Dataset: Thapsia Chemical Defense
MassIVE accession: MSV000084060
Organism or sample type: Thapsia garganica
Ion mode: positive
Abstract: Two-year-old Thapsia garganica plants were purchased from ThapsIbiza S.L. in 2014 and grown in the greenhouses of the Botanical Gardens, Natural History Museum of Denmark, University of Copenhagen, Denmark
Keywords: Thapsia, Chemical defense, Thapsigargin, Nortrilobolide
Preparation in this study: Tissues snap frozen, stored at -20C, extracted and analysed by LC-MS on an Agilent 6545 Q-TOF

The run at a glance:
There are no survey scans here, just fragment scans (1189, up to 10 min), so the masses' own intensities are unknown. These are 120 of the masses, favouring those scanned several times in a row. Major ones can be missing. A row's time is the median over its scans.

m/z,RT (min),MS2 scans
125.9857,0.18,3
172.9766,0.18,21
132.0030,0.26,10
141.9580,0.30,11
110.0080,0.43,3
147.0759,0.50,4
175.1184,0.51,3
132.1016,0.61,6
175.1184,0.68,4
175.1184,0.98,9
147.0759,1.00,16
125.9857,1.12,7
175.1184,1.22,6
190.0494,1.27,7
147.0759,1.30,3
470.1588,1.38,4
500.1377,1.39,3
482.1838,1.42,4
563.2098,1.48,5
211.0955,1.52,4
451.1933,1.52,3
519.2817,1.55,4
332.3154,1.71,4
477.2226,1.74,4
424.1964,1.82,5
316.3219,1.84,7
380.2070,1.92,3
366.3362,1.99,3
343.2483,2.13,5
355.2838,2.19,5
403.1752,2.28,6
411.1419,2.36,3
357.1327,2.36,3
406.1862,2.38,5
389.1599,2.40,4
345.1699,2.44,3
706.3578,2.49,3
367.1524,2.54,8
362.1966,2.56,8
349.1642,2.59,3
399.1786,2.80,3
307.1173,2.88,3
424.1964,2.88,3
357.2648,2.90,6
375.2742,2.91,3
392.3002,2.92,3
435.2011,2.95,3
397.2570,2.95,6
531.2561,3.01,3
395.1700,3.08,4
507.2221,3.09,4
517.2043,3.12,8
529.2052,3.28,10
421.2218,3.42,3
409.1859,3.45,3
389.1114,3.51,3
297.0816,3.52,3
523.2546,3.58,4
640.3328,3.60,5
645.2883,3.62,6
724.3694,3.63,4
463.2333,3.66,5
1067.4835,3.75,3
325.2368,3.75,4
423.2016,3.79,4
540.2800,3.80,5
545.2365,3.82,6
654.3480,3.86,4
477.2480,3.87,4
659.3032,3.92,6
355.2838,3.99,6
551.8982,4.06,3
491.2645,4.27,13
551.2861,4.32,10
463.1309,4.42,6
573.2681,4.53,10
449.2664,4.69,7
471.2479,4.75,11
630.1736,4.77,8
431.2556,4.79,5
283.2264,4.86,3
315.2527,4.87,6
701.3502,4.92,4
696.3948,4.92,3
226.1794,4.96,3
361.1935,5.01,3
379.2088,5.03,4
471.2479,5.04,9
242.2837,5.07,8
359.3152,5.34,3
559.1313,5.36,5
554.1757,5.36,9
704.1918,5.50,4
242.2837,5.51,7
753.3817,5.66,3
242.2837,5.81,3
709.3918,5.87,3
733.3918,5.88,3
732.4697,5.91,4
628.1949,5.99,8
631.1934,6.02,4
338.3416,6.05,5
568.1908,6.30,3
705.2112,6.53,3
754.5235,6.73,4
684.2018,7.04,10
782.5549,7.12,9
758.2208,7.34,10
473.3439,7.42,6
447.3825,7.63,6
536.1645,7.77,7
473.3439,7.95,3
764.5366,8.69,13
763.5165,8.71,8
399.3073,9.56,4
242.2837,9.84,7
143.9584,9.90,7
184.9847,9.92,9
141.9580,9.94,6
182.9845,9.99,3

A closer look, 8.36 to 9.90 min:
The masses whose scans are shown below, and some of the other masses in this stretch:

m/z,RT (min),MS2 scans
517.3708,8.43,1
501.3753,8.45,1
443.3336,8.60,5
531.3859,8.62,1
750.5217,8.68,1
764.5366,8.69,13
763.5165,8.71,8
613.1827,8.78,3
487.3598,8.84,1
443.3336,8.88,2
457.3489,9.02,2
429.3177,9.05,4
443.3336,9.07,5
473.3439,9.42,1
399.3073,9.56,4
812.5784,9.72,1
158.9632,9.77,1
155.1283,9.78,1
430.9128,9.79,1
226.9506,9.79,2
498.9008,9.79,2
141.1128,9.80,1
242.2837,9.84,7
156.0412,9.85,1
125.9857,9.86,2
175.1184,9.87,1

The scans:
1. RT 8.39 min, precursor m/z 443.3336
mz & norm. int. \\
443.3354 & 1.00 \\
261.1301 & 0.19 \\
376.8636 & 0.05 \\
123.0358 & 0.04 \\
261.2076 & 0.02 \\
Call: Ion formula probably C23H48NaO6+. Likely class: Organooxygen compounds.
Fragment ions:
261.1301 = C10H22NaO6+
443.3354 = C23H48NaO6+ (precursor)
Ranked candidates for C23H48O6 [M+Na]+:
2-[2-[2-[2-(2-tridecoxyethoxy)ethoxy]ethoxy]ethoxy]ethanol, CCCCCCCCCCCCCOCCOCCOCCOCCOCCO 27%
CC(C)CCCCCCCCCCOCCOCCOCCOCCOCCO 5%
CCCCCCCCCC(CCC)OCCOCCOCCOCCOCCO 4%
something else 64%

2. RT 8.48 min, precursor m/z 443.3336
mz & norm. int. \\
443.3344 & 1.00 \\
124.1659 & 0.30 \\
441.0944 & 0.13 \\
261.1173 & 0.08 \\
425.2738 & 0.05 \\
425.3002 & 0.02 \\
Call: Ion formula probably C23H48NaO6+. A better scan would help confirm this.

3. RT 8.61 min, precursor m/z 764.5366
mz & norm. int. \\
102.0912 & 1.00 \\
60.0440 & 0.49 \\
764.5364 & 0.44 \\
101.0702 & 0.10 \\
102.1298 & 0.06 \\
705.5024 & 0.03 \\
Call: Low-mass fragments fit 102.0912 C5H12NO+, 101.0702 C4H9N2O+, 60.0440 C2H6NO+.

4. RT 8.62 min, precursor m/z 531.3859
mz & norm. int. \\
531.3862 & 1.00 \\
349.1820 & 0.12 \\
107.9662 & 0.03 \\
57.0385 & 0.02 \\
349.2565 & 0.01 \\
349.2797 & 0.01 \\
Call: Likely formula C27H56O8 ([M+Na]+, ion C27H56NaO8+). Likely class: Organooxygen compounds. Another ion of the same compound would help confirm this.
Fragment ions:
349.1820 = C14H30NaO8+
349.2565 = C18H37O6+
531.3862 = C27H56NaO8+ (precursor)

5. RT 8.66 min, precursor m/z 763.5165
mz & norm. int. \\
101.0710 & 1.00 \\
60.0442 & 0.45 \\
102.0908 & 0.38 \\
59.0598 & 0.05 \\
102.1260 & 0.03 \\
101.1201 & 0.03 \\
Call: Low-mass fragments fit 101.0710 C4H9N2O+, 60.0442 C2H6NO+.

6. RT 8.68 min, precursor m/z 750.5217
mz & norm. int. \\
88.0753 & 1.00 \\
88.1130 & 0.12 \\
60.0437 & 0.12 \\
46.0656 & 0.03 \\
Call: Low-mass fragments fit 88.0753 C4H10NO+, 60.0437 C2H6NO+. Candidate ion formulas, none certain: C53H68NO2+, score 0.09; C39H77NO10P+, score 0.08.

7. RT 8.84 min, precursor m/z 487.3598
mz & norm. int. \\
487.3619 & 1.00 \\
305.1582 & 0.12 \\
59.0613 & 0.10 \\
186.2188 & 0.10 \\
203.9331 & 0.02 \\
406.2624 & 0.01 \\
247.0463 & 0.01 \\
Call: Ion formula probably C25H52NaO7+. A better scan would help confirm this.

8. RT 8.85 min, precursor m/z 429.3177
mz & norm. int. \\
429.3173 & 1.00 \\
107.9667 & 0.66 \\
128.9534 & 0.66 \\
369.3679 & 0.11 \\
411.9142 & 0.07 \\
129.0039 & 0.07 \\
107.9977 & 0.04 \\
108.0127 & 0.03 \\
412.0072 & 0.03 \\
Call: Ion formula probably C22H46NaO6+. A better scan would help confirm this. Some main peaks are unassigned, so the spectrum may be mixed.

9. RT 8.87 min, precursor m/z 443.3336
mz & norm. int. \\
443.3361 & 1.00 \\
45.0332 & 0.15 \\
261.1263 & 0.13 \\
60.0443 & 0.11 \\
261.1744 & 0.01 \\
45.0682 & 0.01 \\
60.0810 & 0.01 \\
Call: Low-mass fragments fit 60.0810 C3H10N+, 60.0443 C2H6NO+, 45.0332 C2H5O+.

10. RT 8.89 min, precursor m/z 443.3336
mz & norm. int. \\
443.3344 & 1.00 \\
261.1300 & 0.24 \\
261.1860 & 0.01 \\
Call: Likely formula C23H48O6 ([M+Na]+, ion C23H48NaO6+). Likely class: Organooxygen compounds. A better scan would help confirm this.
Fragment ions:
261.1300 = C10H22NaO6+
443.3344 = C23H48NaO6+ (precursor)
Ranked candidates for C23H48O6 [M+Na]+:
2-[2-[2-[2-(2-tridecoxyethoxy)ethoxy]ethoxy]ethoxy]ethanol, CCCCCCCCCCCCCOCCOCCOCCOCCOCCO 12%
something else 88%

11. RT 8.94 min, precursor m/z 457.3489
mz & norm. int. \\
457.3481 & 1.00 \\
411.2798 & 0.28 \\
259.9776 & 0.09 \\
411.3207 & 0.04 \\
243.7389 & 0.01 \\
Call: Ion formula probably C24H50NaO6+. A better scan would help confirm this.

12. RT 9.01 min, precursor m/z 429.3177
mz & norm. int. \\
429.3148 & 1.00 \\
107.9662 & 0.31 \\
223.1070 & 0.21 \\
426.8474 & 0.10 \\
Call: Ion formula probably C22H46NaO6+. A better scan would help confirm this.

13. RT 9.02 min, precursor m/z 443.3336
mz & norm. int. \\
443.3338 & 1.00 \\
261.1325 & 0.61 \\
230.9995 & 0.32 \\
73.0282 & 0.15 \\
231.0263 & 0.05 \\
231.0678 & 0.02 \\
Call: The ion is C23H48NaO6+. A better scan would help confirm this.

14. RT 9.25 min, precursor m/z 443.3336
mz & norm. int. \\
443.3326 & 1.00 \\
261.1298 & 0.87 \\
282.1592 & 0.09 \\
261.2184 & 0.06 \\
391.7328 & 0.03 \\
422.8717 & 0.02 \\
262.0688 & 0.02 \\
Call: Ion formula probably C23H48NaO6+. A better scan would help confirm this.
Fragment ions:
261.1298 = C10H22NaO6+
443.3326 = C23H48NaO6+ (precursor)
Ranked candidates for C23H48O6 [M+Na]+:
2-[2-[2-[2-(2-tridecoxyethoxy)ethoxy]ethoxy]ethoxy]ethanol, CCCCCCCCCCCCCOCCOCCOCCOCCOCCO 21%
CCCCCCCCC(CCCC)OCCOCCOCCOCCOCCO 5%
CCCCCCCC(CCCCC)OCCOCCOCCOCCOCCO 4%
CCCCCCCCCC(CCC)OCCOCCOCCOCCOCCO 3%
something else 67%

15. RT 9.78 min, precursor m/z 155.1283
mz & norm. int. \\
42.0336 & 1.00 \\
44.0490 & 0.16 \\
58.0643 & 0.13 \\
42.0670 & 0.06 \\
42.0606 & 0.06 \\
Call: Likely formula C7H14N4 ([M+H]+, ion C7H15N4+).
Fragment ions:
42.0336 = C2H4N+
44.0490 = C2H6N+
58.0643 = C3H8N+ (loss of C4H7N3)

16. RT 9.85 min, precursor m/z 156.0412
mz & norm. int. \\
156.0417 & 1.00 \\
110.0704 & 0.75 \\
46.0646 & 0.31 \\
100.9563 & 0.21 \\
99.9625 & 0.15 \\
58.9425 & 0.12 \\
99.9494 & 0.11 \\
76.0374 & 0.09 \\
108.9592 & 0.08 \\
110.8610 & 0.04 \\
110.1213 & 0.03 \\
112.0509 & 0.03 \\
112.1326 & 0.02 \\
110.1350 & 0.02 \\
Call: Ion formula probably C3H11NO4P+. A better scan would help confirm this.

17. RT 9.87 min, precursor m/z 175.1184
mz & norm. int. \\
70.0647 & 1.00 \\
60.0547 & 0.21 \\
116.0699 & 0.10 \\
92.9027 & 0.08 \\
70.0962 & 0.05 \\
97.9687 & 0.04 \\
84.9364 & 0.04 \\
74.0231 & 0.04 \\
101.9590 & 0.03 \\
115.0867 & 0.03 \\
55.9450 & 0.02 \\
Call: [M+H]+ of C6H14N4O2, probably Arginine, NC(N)=NCCCC(N)C(=O)O. Likely class: Carboxylic acids and derivatives.
Fragment ions:
70.0647 = C4H8N+
116.0699 = C5H10NO2+ (loss of CH5N3)
Ranked candidates for C6H14N4O2 [M+H]+:
Arginine, NC(N)=NCCCC(N)C(=O)O 88%
something else 12%

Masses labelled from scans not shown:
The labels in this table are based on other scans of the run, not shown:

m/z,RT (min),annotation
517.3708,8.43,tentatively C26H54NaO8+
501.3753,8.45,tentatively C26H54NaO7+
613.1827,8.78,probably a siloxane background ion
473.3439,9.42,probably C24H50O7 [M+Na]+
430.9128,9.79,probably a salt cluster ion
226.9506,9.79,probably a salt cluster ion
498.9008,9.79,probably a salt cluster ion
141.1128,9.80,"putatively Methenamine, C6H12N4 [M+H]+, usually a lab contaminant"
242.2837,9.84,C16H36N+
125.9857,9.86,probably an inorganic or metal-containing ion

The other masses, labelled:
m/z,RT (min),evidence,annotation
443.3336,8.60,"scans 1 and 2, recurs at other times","tentatively C23H48NaO6+ (perhaps background, or a peak's tail)"
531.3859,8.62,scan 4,probably C27H56O8 [M+Na]+
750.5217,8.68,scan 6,not assigned
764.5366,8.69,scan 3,not assigned
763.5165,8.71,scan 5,not assigned
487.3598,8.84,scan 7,tentatively C25H52NaO7+
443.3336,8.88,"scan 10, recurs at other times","probably C23H48O6 [M+Na]+ (perhaps background, or a peak's tail)"
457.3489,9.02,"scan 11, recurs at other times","tentatively C24H50NaO6+ (perhaps background, or a peak's tail)"
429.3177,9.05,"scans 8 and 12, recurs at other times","tentatively C22H46NaO6+ (the spectrum may be mixed) (perhaps background, or a peak's tail)"
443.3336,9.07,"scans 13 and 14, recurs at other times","probably C23H48NaO6+ (perhaps background, or a peak's tail)"
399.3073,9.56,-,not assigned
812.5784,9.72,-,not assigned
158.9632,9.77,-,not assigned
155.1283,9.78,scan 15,probably C7H14N4 [M+H]+
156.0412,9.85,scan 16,tentatively C3H11NO4P+
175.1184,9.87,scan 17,"likely Arginine, C6H14N4O2 [M+H]+"